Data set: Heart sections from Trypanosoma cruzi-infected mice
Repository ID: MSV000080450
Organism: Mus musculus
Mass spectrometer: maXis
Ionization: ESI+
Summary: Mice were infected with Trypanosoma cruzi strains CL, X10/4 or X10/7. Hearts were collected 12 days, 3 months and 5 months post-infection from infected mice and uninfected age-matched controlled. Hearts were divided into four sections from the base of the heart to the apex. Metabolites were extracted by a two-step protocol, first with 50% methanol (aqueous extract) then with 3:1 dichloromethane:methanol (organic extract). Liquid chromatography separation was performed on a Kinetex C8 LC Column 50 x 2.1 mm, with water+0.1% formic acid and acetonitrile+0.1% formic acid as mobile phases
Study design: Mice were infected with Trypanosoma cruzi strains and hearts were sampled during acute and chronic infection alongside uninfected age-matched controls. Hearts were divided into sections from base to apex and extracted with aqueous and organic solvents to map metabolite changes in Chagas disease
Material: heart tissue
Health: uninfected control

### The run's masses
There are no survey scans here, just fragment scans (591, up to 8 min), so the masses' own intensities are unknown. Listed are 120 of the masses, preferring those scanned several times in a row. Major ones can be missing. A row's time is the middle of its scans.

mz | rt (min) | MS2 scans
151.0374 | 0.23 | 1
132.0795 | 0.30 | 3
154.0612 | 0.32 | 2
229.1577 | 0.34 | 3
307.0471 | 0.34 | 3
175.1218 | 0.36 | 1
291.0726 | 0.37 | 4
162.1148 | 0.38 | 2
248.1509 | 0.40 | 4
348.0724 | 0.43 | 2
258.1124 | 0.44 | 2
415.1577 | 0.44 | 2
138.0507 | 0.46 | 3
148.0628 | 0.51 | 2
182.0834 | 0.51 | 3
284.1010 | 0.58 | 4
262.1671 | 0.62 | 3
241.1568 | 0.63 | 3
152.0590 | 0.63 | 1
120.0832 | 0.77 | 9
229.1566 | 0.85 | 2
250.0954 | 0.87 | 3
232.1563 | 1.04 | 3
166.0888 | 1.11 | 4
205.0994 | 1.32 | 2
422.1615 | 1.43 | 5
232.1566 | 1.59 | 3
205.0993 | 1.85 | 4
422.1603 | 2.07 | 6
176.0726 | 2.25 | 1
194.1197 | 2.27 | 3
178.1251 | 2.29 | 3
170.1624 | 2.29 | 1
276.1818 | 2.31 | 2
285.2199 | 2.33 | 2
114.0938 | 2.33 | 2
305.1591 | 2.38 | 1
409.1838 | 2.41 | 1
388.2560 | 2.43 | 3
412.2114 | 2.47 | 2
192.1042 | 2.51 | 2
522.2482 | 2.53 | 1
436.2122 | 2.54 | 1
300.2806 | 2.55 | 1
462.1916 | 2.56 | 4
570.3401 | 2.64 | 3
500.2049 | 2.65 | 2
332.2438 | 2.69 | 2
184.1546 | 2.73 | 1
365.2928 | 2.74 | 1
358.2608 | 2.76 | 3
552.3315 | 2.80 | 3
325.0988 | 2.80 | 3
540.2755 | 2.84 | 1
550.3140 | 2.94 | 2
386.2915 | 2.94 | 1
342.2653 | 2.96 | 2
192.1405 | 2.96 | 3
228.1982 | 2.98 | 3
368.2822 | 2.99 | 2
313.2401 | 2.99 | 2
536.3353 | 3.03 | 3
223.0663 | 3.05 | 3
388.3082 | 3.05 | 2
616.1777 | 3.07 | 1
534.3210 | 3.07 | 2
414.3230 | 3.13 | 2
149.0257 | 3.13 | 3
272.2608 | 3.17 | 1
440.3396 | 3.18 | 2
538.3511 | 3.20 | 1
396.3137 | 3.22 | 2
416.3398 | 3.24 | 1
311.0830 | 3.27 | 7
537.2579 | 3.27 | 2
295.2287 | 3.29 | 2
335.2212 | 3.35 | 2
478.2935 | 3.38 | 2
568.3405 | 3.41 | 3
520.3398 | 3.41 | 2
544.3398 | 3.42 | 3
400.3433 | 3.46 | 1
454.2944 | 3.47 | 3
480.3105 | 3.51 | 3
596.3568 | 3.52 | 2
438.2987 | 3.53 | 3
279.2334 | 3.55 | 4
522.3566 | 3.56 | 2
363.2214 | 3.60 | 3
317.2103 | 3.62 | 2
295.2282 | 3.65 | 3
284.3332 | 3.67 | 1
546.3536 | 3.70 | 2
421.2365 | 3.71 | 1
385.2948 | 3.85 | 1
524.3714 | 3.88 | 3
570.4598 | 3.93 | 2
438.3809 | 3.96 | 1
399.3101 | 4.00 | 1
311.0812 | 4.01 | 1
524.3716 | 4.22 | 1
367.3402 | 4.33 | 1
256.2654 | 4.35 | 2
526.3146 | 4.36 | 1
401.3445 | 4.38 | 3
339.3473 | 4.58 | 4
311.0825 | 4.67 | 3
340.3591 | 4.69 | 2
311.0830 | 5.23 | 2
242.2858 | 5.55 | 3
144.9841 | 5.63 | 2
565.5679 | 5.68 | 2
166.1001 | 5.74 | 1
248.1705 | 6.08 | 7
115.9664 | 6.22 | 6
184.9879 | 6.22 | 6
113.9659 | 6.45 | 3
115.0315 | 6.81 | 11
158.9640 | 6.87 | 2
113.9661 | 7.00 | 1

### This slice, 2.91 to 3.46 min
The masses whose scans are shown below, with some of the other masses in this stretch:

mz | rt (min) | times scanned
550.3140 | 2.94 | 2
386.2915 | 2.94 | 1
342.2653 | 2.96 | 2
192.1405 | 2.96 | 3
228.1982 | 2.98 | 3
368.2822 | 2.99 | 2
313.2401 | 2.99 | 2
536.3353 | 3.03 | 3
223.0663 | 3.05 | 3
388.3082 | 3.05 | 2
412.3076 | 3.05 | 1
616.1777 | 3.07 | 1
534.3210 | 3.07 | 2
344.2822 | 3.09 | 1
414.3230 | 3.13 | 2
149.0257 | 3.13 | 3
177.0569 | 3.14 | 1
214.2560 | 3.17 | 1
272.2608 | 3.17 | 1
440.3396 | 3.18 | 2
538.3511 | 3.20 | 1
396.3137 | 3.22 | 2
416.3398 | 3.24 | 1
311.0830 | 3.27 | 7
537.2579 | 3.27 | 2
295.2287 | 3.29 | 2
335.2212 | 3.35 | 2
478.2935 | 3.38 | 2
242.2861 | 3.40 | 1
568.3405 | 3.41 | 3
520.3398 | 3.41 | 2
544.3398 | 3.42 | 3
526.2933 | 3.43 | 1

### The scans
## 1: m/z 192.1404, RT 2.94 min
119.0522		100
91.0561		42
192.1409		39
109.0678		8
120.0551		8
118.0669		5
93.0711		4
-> Ion formula probably C12H18NO+. This scan alone may not settle the call. Much of the strong signal is not assigned to this ion.

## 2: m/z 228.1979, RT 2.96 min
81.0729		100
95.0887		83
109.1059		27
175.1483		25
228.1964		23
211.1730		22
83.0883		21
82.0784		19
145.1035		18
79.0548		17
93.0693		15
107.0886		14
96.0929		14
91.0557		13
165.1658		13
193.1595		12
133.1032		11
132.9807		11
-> Ion formula probably C13H26NO2+. Much of the strong signal is not assigned to this ion.

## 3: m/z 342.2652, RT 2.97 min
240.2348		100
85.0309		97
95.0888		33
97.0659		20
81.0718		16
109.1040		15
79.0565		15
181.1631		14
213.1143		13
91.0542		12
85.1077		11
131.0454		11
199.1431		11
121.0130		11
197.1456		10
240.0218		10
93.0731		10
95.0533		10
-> Ion formula probably C19H36NO4+. Much of the strong signal is not assigned to this ion.

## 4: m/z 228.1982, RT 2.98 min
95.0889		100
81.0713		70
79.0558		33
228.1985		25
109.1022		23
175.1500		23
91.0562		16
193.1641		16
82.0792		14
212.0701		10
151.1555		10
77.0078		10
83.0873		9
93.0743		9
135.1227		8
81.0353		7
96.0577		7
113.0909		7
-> Composition C13H26NO2+; not identified further. This scan alone may not settle the call. Confidence 0.94.
Fragment ions:
- 228.1985 = C13H26NO2+ (precursor)
- 175.1500 = C13H19+
- 109.1022 = C8H13+
- 81.0713 = C6H9+
- 79.0558 = C6H7+

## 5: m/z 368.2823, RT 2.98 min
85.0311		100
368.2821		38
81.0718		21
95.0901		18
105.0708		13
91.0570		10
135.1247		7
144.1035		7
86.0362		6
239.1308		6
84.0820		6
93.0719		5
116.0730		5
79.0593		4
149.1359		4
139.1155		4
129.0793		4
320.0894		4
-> Composition C21H38NO4+; not identified further. This scan alone may not settle the call. Much of the strong signal is not assigned to this ion.

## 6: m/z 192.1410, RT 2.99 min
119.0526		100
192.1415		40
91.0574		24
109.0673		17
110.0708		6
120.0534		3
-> Candidate ion formulas, none certain: C9H22NOS+ 0.46.

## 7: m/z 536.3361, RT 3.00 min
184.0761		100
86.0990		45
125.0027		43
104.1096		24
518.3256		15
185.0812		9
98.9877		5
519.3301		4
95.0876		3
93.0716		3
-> Likely formula C26H50NO8P ([M+H]+, ion C26H51NO8P+). Confidence 0.99. Likely class: Glycerophospholipids.
Fragment ions:
- 518.3256 = C26H49NO7P+
- 184.0761 = C12H10NO+

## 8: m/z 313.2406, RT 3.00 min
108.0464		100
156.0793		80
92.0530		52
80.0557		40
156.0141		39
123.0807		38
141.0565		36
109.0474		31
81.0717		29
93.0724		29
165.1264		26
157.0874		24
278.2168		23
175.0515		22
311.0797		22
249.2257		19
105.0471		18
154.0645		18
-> Composition C18H33O4+; not identified further. This scan alone may not settle the call. Much of the strong signal is not assigned to this ion.

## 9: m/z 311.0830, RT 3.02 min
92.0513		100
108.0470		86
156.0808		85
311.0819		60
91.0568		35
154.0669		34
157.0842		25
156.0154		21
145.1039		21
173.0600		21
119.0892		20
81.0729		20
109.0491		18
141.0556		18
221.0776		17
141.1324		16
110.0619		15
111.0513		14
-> Composition C12H15N4O4S+; not identified further. Confidence 1.00.
Fragment ions:
- 311.0819 = C12H15N4O4S+ (precursor)
- 156.0808 = C11H10N+
- 154.0669 = C11H8N+
- 141.0556 = C7H9O3+
- 108.0470 = C3H10NOS+
- 91.0568 = C4H11S+

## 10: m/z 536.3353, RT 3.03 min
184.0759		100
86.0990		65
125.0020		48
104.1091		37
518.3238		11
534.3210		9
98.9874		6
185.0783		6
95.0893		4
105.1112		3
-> Likely formula C26H50NO8P ([M+H]+, ion C26H51NO8P+). Confidence 0.99.
Fragment ions:
- 518.3238 = C26H49NO7P+
- 184.0759 = C12H10NO+

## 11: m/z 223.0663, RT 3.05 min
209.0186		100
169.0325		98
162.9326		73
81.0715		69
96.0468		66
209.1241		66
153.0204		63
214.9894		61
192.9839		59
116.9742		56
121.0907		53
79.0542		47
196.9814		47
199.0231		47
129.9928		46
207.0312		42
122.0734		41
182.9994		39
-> Ion formula probably C9H19S3+. This scan alone may not settle the call. Much of the strong signal is not assigned to this ion.

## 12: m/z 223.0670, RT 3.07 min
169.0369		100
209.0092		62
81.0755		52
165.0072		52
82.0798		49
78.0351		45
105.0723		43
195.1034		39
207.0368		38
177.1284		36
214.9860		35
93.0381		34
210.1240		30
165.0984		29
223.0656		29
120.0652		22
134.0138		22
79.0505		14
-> Ion formula probably C9H19S3+. This scan alone may not settle the call. Much of the strong signal is not assigned to this ion.

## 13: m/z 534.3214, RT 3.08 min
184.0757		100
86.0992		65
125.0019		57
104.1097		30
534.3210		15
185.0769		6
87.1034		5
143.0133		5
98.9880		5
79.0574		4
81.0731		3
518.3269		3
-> Probably PC 18:2, C26H48NO8P, as [M+H]+. Confidence 0.70.
Fragment ions:
- 534.3210 = C26H49NO8P+ (precursor)
- 184.0757 = C12H10NO+

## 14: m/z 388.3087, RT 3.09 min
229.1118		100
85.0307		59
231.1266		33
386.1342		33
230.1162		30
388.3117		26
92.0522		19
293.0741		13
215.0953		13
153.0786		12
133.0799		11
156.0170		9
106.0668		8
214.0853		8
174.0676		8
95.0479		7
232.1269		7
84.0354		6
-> Ion formula probably C21H42NO5+. This scan alone may not settle the call. Much of the strong signal is not assigned to this ion.

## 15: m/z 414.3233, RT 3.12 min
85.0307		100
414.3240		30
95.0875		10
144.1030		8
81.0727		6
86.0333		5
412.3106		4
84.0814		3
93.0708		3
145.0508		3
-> Ion formula probably C23H44NO5+. This scan alone may not settle the call. Much of the strong signal is not assigned to this ion.

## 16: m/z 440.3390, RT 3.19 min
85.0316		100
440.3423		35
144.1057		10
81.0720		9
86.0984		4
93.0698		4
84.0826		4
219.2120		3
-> Composition C25H46NO5+; not identified further. This scan alone may not settle the call. Much of the strong signal is not assigned to this ion.

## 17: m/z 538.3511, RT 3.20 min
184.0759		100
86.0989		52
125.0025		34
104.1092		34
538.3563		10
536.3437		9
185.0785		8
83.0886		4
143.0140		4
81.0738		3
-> Likely formula C26H52NO8P ([M+H]+, ion C26H53NO8P+). Confidence 0.70. Likely class: Glycerophospholipids. This scan alone may not settle the call.
Fragment ions:
- 538.3563 = C26H53NO8P+ (precursor)
- 184.0759 = C12H10NO+

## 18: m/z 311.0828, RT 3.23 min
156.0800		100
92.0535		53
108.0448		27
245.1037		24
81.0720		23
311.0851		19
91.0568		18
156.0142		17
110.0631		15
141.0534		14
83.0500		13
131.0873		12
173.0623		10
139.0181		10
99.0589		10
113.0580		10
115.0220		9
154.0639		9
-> Likely Sulfadimethoxine, COc1cc(NS(=O)(=O)c2ccc(N)cc2)nc(OC)n1 (C12H14N4O4S, [M+H]+). Confidence 0.81. Likely class: Benzene and substituted derivatives.
Candidates for C12H14N4O4S [M+H]+, with the chance of each:
- Sulfadimethoxine, COc1cc(NS(=O)(=O)c2ccc(N)cc2)nc(OC)n1 (0.81)
- Sulfadoxine, COc1ncnc(NS(=O)(=O)c2ccc(N)cc2)c1OC (0.11)
- sulphamoprine, COc1cc(OC)nc(NS(=O)(=O)c2ccc(N)cc2)n1 (0.06)
- other (0.02)
Fragment ions:
- 245.1037 = C12H13N4O2+
- 173.0623 = C8H13O2S+
- 156.0800 = C11H10N+
- 131.0873 = C10H11+
- 115.0220 = C5H7OS+
- 108.0448 = C6H6NO+
- 92.0535 = C3H10NS+
- 91.0568 = C4H11S+
- 83.0500 = C5H7O+

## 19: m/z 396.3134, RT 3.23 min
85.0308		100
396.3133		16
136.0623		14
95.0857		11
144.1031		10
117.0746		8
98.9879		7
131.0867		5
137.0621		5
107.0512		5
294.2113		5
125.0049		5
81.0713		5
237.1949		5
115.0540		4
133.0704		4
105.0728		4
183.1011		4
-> Composition C23H42NO4+; not identified further. This scan alone may not settle the call. Much of the strong signal is not assigned to this ion.

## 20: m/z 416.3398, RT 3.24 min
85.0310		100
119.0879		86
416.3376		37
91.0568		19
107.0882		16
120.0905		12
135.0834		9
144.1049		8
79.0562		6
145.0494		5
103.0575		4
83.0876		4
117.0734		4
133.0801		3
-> Ion formula probably C23H46NO5+. This scan alone may not settle the call. Much of the strong signal is not assigned to this ion.

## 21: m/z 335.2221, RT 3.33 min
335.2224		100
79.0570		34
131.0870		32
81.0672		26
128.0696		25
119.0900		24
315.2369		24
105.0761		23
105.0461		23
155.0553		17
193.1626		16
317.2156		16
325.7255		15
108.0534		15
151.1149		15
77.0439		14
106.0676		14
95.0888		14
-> Ion formula probably C20H31O4+. Much of the strong signal is not assigned to this ion.

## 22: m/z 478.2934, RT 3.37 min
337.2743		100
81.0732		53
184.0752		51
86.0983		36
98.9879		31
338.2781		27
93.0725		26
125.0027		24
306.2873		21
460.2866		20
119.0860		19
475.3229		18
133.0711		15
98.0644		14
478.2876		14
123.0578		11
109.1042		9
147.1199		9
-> Ion formula probably C23H45NO7P+. Confidence 0.76.
Fragment ions:
- 478.2876 = C23H45NO7P+ (precursor)
- 460.2866 = C23H43NO6P+
- 337.2743 = C21H37O3+
- 119.0860 = C9H11+

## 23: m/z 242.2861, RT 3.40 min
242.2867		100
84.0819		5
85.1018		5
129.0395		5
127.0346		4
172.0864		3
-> Ion formula probably C16H36N+.

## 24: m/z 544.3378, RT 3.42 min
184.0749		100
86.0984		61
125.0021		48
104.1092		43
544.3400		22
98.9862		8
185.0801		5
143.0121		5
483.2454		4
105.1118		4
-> A weak lead: LPC 20:4, C28H50NO7P, [M+H]+. Confidence 0.61.

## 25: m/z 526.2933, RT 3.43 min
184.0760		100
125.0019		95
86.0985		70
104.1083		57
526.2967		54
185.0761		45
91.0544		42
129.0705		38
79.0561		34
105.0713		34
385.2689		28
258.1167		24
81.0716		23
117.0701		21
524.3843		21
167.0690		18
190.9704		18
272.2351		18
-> Composition C27H45NO7P+; not identified further. This scan alone may not settle the call. Confidence 0.97.
Fragment ions:
- 526.2967 = C27H45NO7P+ (precursor)
- 184.0760 = C12H10NO+
- 167.0690 = C9H11O3+
- 129.0705 = C10H9+
- 117.0701 = C9H9+
- 105.0713 = C8H9+
- 104.1083 = C5H14NO+
- 91.0544 = C7H7+
- 81.0716 = C6H9+

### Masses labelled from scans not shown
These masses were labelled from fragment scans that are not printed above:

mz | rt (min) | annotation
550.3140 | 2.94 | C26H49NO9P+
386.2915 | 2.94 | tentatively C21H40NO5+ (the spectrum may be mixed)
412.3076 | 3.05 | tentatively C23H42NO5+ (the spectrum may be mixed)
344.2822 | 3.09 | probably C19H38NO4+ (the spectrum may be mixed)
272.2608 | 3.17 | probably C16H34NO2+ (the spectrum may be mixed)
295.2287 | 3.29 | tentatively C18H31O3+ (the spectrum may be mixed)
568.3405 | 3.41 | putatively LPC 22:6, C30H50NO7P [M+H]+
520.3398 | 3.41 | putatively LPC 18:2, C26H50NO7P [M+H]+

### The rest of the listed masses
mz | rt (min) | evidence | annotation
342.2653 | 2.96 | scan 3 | tentatively C19H36NO4+ (the spectrum may be mixed)
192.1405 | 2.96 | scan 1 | tentatively C12H18NO+ (the spectrum may be mixed)
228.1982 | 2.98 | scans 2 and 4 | tentatively C13H26NO2+ (the spectrum may be mixed)
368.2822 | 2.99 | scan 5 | probably C21H38NO4+ (the spectrum may be mixed)
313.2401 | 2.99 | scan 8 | probably C18H33O4+ (the spectrum may be mixed)
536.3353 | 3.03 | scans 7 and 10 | probably C26H50NO8P [M+H]+
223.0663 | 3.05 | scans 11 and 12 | tentatively C9H19S3+ (the spectrum may be mixed)
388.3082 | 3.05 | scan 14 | tentatively C21H42NO5+ (the spectrum may be mixed)
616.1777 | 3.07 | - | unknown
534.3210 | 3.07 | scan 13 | likely PC 18:2, C26H48NO8P [M+H]+
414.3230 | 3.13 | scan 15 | tentatively C23H44NO5+ (the spectrum may be mixed)
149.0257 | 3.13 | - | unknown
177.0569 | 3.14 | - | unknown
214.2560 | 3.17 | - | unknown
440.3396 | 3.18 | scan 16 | probably C25H46NO5+ (the spectrum may be mixed)
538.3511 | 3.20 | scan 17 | probably C26H52NO8P [M+H]+
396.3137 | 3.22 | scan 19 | probably C23H42NO4+ (the spectrum may be mixed)
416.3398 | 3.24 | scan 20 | tentatively C23H46NO5+ (the spectrum may be mixed)
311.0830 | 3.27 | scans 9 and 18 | likely Sulfadimethoxine, C12H14N4O4S [M+H]+, often an added standard
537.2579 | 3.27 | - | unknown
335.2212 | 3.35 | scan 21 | tentatively C20H31O4+ (the spectrum may be mixed)
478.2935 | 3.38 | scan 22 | tentatively C23H45NO7P+
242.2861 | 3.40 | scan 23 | tentatively C16H36N+
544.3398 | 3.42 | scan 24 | tentatively LPC 20:4, C28H50NO7P [M+H]+
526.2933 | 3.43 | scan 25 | probably C27H45NO7P+